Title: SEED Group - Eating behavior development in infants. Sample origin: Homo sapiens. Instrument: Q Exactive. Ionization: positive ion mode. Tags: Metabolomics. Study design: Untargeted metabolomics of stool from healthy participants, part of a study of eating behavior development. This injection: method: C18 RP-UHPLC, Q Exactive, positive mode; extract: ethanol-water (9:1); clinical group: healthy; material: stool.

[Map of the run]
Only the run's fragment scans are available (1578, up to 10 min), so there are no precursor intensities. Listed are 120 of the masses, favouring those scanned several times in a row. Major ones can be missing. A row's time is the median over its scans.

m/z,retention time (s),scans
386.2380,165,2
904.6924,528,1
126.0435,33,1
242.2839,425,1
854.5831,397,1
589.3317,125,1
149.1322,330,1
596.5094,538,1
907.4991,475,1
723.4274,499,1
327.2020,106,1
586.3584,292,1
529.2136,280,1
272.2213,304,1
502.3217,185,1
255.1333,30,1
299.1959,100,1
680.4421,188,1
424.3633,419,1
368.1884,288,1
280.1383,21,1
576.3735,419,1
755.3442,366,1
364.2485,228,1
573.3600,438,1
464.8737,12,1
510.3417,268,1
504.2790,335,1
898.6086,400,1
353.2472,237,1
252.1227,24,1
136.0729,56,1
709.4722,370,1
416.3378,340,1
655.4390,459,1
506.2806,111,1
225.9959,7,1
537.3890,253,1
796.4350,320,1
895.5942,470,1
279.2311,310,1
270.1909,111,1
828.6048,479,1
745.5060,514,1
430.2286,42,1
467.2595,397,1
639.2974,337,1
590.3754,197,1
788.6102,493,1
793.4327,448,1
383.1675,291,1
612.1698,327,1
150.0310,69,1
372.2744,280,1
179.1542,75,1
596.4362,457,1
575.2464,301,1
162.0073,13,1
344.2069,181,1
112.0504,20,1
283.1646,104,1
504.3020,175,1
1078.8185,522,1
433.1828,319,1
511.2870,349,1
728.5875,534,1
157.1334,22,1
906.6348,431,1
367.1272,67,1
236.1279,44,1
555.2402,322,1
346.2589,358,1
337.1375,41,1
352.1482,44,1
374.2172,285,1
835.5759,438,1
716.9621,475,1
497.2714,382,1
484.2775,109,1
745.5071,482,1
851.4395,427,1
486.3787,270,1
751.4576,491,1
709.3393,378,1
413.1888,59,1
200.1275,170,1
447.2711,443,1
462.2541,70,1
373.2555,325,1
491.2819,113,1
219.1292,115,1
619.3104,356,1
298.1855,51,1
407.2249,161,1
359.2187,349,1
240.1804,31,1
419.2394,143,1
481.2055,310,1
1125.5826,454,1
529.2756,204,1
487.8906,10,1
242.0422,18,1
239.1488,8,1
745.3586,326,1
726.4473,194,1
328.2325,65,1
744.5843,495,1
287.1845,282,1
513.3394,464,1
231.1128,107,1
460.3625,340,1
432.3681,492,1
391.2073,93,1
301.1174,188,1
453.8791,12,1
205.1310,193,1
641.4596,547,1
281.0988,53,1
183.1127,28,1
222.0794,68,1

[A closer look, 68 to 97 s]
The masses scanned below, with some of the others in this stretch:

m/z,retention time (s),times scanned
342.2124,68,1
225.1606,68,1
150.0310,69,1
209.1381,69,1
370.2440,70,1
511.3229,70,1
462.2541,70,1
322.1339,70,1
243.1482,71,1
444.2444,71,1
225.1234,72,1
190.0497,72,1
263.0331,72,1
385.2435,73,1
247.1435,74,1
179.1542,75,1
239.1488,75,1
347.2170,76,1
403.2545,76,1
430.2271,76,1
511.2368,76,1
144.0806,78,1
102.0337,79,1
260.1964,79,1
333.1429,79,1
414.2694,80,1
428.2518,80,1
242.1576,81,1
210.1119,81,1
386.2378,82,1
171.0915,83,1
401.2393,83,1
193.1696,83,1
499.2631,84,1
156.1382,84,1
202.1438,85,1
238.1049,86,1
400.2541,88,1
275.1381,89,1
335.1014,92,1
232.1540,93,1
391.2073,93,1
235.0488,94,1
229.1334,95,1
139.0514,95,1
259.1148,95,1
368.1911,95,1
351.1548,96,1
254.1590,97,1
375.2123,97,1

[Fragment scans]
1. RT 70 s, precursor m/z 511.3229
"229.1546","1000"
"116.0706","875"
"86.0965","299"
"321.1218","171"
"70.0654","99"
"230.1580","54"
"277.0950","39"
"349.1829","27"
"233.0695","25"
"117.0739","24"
By mass alone: 116.0706 C5H10NO2+, 86.0965 C5H12N+, 70.0654 C4H8N+. Commonly read as 86.0965 (leucine or isoleucine immonium), though other structures fit.

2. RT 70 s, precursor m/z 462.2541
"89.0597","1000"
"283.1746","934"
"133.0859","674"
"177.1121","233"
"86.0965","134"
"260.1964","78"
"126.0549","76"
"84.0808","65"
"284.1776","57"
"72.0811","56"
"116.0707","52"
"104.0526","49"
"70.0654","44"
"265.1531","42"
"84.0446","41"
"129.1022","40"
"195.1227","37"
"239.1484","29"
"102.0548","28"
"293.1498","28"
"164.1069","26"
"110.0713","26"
Ion C18H40NO12+, likely [M+NH4]+ of C18H36O12; structure open. Estimated probability 0.96. Likely class: Organooxygen compounds.
Peak assignments: 283.1746 = C12H27O7+; 177.1121 = C8H17O4+; 89.0597 = C4H9O2+
Structure candidates for C18H36O12 [M+NH4]+, most likely first: OCCOCCOCCOCCOCCOCCOC1OC(CO)C(O)C(O)C1O (in silico) 0.20; other 0.80

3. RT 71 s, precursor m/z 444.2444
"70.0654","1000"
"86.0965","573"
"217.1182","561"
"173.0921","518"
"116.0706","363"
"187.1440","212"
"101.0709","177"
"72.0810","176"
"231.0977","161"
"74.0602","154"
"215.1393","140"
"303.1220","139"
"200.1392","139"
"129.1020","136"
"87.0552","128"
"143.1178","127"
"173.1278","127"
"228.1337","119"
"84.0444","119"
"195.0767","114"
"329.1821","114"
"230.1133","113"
Ion C19H34N5O7+, likely [M+H]+ of C19H33N5O7; structure open. This scan alone may not settle the call. Estimated probability 0.91.
Peak assignments: 329.1821 = C14H25N4O5+; 231.0977 = C9H15N2O5+; 230.1133 = C9H16N3O4+; 228.1337 = C10H18N3O3+; 217.1182 = C9H17N2O4+; 215.1393 = C10H19N2O3+; 200.1392 = C9H18N3O2+; 195.0767 = C9H11N2O3+; 187.1440 = C9H19N2O2+; 173.1278 = C8H17N2O2+; 173.0921 = C7H13N2O3+; 143.1178 = C7H15N2O+; 129.1020 = C6H13N2O+; 116.0706 = C5H10NO2+; 101.0709 = C4H9N2O+; 87.0552 = C3H7N2O+; 86.0965 = C5H12N+; 84.0444 = C4H6NO+; 74.0602 = C3H8NO+; 72.0810 = C4H10N+; 70.0654 = C4H8N+

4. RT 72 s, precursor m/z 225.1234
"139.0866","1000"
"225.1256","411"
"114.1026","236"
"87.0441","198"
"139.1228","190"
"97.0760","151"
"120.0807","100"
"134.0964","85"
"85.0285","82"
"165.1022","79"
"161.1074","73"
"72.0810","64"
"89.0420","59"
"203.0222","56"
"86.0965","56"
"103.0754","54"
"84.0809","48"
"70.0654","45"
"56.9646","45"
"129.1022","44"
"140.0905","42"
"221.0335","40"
Ion C11H17N2O3+, likely [M+H]+ of C11H16N2O3; structure open. Estimated probability 0.70.
Peak assignments: 225.1256 = C11H17N2O3+ (precursor); 165.1022 = C9H13N2O+ (loss of C2H4O2); 161.1074 = C10H13N2+ (loss of CH2O2 + H2O); 139.1228 = C8H15N2+ (loss of C3H2O3); 139.0866 = C7H11N2O+ (loss of C4H6O2); 134.0964 = C9H12N+ (loss of C2H5NO3); 129.1022 = C6H13N2O+ (loss of C5H4O2); 120.0807 = C8H10N+; 103.0754 = C5H11O2+; 97.0760 = C5H9N2+; 87.0441 = C4H7O2+; 86.0965 = C5H12N+; 85.0285 = C4H5O2+; 84.0809 = C5H10N+; 72.0810 = C4H10N+; 70.0654 = C4H8N+

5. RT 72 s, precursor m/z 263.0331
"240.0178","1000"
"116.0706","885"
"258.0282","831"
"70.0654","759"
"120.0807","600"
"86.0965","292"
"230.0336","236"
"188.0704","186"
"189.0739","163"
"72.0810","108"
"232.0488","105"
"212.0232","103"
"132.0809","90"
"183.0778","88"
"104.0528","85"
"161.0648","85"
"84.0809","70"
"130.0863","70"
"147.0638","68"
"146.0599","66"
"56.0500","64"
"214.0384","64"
By mass alone: 116.0706 C5H10NO2+, 84.0809 C5H10N+, 72.0810 C4H10N+, 70.0654 C4H8N+, 56.0500 C3H6N+. Commonly read as 70.0654 (proline immonium), though other structures fit.

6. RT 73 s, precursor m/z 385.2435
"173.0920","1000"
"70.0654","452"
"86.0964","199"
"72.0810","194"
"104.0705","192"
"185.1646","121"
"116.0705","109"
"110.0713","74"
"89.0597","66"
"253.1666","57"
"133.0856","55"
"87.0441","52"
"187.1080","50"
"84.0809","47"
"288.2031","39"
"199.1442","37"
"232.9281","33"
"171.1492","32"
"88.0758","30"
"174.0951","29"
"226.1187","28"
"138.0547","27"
Ion C18H33N4O5+, likely [M+H]+ of C18H32N4O5; structure open. Estimated probability 0.89.
Peak assignments: 253.1666 = C12H21N4O2+; 187.1080 = C8H15N2O3+; 185.1646 = C10H21N2O+; 173.0920 = C7H13N2O3+; 116.0705 = C5H10NO2+; 110.0713 = C5H8N3+; 104.0705 = C4H10NO2+; 87.0441 = C4H7O2+; 86.0964 = C5H12N+; 84.0809 = C5H10N+; 72.0810 = C4H10N+; 70.0654 = C4H8N+
Structure candidates for C18H32N4O5 [M+H]+, most likely first: CC(C)CC(NC(=O)C(N)C(C)C)C(=O)N1CCCC1C(=O)NCC(=O)O 0.11; CCC(C)C(NC(=O)C(N)C(C)C)C(=O)N1CCCC1C(=O)NCC(=O)O (in silico) 0.04; other 0.85

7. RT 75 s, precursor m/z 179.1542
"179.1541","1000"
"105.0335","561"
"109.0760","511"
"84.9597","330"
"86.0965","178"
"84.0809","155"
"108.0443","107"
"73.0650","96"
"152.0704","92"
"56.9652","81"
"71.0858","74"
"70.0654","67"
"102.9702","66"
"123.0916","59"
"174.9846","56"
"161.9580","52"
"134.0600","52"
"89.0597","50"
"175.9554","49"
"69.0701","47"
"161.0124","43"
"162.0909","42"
Composition C11H19N2+; not identified further.

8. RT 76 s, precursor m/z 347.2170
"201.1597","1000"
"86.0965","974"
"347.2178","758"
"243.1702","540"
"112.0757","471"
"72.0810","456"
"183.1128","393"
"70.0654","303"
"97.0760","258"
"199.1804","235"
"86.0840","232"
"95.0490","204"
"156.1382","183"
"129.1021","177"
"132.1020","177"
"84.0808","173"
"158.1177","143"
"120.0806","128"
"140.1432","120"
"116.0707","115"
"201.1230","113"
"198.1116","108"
Neutral losses: C6H10O4 to 201.1597. Ranked ion formulas (unconfirmed): C16H31N2O6+ 0.70. The first would be C16H30N2O6 as [M+H]+. If C16H31N2O6+: assigned product ions: 243.1702 C12H23N2O3+, 201.1597 C10H21N2O2+, 201.1230 C9H17N2O3+, 199.1804 C11H23N2O+, 198.1116 C10H16NO3+, 183.1128 C9H15N2O2+, 158.1177 C8H16NO2+, 156.1382 C9H18NO+, 140.1432 C9H18N+, 132.1020 C6H14NO2+, 129.1021 C6H13N2O+, 120.0806 C8H10N+, 116.0707 C5H10NO2+, 112.0757 C6H10NO+, 97.0760 C5H9N2+, 95.0490 C6H7O+, 86.0965 C5H12N+, 84.0808 C5H10N+, 72.0810 C4H10N+, 70.0654 C4H8N+.

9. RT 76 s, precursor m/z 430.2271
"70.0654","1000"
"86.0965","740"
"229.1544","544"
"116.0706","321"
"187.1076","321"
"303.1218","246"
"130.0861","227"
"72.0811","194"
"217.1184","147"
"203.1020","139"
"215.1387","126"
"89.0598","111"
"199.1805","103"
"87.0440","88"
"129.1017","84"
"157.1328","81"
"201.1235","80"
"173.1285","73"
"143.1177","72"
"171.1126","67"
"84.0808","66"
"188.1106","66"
Ion C18H32N5O7+, likely [M+H]+ of C18H31N5O7; structure open. Estimated probability 0.76.
Peak assignments: 229.1544 = C11H21N2O3+; 217.1184 = C9H17N2O4+; 215.1387 = C10H19N2O3+; 203.1020 = C8H15N2O4+; 201.1235 = C9H17N2O3+; 199.1805 = C11H23N2O+; 187.1076 = C8H15N2O3+; 173.1285 = C8H17N2O2+; 171.1126 = C8H15N2O2+; 157.1328 = C8H17N2O+; 143.1177 = C7H15N2O+; 130.0861 = C6H12NO2+; 129.1017 = C6H13N2O+; 116.0706 = C5H10NO2+; 89.0598 = C4H9O2+; 87.0440 = C4H7O2+; 86.0965 = C5H12N+; 84.0808 = C5H10N+; 72.0811 = C4H10N+; 70.0654 = C4H8N+

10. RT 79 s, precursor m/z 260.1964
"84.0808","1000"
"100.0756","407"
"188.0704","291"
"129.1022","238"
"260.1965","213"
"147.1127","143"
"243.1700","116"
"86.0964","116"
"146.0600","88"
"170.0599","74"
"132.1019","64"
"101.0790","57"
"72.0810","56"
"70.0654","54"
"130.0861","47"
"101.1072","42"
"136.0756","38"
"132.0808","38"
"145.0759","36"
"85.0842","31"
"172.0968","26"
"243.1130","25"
Tentatively Lysyl-Isoleucine, CCC(C)C(NC(=O)C(N)CCCCN)C(=O)O or a related isomer (C12H25N3O3, [M+H]+). Estimated probability 0.57. Likely class: Carboxylic acids and derivatives.
Peak assignments: 260.1965 = C12H26N3O3+ (precursor); 243.1700 = C12H23N2O3+ (loss of NH3); 147.1127 = C6H15N2O2+; 132.1019 = C6H14NO2+; 130.0861 = C6H12NO2+; 129.1022 = C6H13N2O+; 101.1072 = C5H13N2+; 100.0756 = C5H10NO+; 86.0964 = C5H12N+; 84.0808 = C5H10N+; 72.0810 = C4H10N+; 70.0654 = C4H8N+

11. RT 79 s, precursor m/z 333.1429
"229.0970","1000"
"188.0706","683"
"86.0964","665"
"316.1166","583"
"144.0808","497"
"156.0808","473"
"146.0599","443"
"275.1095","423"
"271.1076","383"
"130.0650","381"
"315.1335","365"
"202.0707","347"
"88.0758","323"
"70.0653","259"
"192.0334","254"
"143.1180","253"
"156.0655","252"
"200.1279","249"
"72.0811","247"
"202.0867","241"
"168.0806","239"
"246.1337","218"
Reads as metal adduct ion. Estimated probability 0.57.

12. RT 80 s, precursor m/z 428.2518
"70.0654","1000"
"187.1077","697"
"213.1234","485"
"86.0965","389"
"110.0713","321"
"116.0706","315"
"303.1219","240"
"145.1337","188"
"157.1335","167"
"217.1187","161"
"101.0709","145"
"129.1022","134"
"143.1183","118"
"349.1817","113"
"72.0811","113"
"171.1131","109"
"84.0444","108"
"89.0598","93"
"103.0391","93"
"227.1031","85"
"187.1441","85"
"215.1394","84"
By mass alone: 157.1335 C8H17N2O+, 145.1337 C7H17N2O+, 143.1183 C7H15N2O+, 129.1022 C6H13N2O+, 116.0706 C5H10NO2+, 110.0713 C5H8N3+, 103.0391 C4H7O3+, 101.0709 C4H9N2O+, 89.0598 C4H9O2+, 86.0965 C5H12N+, 84.0444 C4H6NO+, 72.0811 C4H10N+, 70.0654 C4H8N+. Commonly read as 110.0713 (histidine immonium), 86.0965 (leucine or isoleucine immonium), 70.0654 (proline immonium), though other structures fit.

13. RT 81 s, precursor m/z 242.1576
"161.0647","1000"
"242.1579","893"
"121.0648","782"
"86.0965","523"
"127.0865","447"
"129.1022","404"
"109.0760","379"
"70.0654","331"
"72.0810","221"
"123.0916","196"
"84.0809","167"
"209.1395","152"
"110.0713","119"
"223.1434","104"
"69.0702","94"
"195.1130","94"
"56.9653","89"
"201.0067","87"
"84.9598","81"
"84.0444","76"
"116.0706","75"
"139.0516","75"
By mass alone: 129.1022 C6H13N2O+, 86.0965 C5H12N+, 84.0809 C5H10N+, 84.0444 C4H6NO+, 72.0810 C4H10N+, 70.0654 C4H8N+, 69.0702 C5H9+. Commonly read as 86.0965 (leucine or isoleucine immonium), 84.0809 (lysine or pipecolate immonium), 70.0654 (proline immonium), though other structures fit.

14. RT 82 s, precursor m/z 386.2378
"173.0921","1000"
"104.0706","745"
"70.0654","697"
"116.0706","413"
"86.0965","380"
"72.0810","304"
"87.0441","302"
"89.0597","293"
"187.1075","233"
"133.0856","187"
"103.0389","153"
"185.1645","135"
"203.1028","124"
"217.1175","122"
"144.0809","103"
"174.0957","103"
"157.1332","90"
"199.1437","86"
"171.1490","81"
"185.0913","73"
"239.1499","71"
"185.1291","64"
Composition C16H36NO9+; not identified further. This scan alone may not settle the call. Estimated probability 0.95.
Peak assignments: 239.1499 = C10H23O6+; 103.0389 = C4H7O3+; 89.0597 = C4H9O2+; 87.0441 = C4H7O2+

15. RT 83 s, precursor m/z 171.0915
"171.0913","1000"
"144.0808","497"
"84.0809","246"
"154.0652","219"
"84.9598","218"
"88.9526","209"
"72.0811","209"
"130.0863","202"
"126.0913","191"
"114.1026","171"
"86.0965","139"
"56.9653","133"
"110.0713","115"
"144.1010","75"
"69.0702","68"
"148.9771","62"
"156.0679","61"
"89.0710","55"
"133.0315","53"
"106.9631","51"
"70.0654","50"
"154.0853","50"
Ion C11H11N2+, likely [M+H]+ of C11H10N2; structure open.

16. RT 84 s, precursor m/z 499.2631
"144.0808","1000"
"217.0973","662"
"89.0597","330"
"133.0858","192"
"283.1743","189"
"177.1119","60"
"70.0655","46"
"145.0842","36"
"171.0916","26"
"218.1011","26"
By mass alone: 144.0808 C10H10N+, 89.0597 C4H9O2+. Commonly read as 89.0597 (polyethylene glycol unit), though other structures fit. Ranked ion formulas (unconfirmed): C24H39N2O9+ 0.17.

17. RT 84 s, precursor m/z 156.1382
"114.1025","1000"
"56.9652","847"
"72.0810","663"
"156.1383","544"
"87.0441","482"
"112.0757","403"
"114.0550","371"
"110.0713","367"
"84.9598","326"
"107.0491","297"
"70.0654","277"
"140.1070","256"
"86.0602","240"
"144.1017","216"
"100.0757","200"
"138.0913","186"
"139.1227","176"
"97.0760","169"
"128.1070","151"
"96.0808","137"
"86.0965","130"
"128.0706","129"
Ion formula probably C9H18NO+.

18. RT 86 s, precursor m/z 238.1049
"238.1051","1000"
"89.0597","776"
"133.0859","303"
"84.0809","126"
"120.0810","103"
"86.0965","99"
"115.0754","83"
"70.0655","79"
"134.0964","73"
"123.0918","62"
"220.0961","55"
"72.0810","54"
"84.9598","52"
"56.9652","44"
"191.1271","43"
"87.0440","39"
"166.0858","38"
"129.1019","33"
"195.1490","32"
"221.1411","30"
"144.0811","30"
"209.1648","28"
By mass alone: 115.0754 C6H11O2+, 89.0597 C4H9O2+, 87.0440 C4H7O2+, 86.0965 C5H12N+, 84.0809 C5H10N+, 72.0810 C4H10N+, 70.0655 C4H8N+. Commonly read as 89.0597 (polyethylene glycol unit), 84.0809 (lysine or pipecolate immonium), though other structures fit. Ranked ion formulas (unconfirmed): C10H17NNaO4+ 0.18.

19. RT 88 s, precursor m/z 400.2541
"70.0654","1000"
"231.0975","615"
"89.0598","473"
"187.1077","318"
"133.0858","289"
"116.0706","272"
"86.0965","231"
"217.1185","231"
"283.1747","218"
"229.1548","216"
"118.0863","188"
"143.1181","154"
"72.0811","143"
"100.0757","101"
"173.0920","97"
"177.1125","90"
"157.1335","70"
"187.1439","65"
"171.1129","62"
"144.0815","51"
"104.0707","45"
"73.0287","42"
Ion formula probably C17H38NO9+. The call may need more than this one scan. Estimated probability 0.63.
Peak assignments: 283.1747 = C12H27O7+; 177.1125 = C8H17O4+; 89.0598 = C4H9O2+; 73.0287 = C3H5O2+

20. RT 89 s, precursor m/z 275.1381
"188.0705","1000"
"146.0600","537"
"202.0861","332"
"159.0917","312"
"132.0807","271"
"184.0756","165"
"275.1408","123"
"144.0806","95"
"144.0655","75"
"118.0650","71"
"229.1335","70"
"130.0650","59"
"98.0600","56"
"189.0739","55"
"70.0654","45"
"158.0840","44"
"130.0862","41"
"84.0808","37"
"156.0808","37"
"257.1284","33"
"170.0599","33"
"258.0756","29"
Reads as calcium adduct ion (CaC9H26NO4Na+). Estimated probability 0.53.

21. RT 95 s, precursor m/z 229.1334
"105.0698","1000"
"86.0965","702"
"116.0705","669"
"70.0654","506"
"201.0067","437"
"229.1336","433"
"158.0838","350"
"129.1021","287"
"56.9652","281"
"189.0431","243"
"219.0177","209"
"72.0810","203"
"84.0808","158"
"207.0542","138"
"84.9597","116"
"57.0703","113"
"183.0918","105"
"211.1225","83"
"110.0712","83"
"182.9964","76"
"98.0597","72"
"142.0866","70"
Ion C14H17N2O+, likely [M+H]+ of C14H16N2O; structure open. Estimated probability 0.86.
Peak assignments: 229.1336 = C14H17N2O+ (precursor); 211.1225 = C14H15N2+ (loss of H2O); 183.0918 = C12H11N2+ (loss of C2H6O); 158.0838 = C10H10N2+•; 129.1021 = C6H13N2O+; 105.0698 = C8H9+; 98.0597 = C5H8NO+; 86.0965 = C5H12N+; 84.0808 = C5H10N+; 72.0810 = C4H10N+; 70.0654 = C4H8N+; 57.0703 = C4H9+

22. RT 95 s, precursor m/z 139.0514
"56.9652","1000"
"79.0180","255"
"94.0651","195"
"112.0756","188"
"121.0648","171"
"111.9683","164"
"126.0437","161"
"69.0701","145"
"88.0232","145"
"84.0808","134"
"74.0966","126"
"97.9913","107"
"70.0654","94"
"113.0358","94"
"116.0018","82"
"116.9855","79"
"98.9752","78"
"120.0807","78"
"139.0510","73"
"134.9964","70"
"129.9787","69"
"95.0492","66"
By mass alone: 95.0492 C6H7O+, 79.0180 C5H3O+.

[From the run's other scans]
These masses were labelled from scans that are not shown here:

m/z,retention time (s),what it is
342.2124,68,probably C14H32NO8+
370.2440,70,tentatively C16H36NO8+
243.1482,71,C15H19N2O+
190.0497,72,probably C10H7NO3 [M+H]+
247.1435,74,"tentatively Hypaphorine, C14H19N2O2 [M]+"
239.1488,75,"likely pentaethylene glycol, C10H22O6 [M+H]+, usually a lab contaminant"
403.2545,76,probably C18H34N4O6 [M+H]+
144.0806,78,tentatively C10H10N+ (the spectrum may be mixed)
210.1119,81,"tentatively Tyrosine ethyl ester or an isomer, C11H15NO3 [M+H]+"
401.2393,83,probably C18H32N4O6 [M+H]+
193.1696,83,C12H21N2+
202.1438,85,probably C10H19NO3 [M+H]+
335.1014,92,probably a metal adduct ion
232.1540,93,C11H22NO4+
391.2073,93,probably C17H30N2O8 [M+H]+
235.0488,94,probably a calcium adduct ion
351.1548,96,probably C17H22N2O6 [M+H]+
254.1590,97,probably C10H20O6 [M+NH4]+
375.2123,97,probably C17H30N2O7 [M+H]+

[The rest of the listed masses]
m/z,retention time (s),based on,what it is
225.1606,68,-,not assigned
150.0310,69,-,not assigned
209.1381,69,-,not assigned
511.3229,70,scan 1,not assigned
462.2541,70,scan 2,probably C18H36O12 [M+NH4]+
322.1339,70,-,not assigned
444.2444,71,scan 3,probably C19H33N5O7 [M+H]+
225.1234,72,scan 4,probably C11H16N2O3 [M+H]+
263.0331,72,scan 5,not assigned
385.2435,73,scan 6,probably C18H32N4O5 [M+H]+
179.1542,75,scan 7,probably C11H19N2+
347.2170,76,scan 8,not assigned
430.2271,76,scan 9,probably C18H31N5O7 [M+H]+
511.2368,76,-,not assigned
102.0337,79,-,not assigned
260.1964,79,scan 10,"tentatively Lysyl-Isoleucine or an isomer, C12H25N3O3 [M+H]+"
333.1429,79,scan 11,probably a metal adduct ion
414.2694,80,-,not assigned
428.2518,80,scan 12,not assigned
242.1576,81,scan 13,not assigned
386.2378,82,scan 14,probably C16H36NO9+
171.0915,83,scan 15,probably C11H10N2 [M+H]+
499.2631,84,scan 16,not assigned
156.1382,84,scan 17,tentatively C9H18NO+
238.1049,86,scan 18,not assigned
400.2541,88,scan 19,tentatively C17H38NO9+
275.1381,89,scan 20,probably a calcium adduct ion
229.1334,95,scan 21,probably C14H16N2O [M+H]+
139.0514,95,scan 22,not assigned
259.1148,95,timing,probably [M+Na]+ of the molecule that gives 254.1590 (C10H20O6)
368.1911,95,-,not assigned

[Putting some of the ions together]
- At 97 s, 2 masses probably come from one molecule, C10H20O6: 254.1590 [M+NH4]+ and 259.1148 [M+Na]+.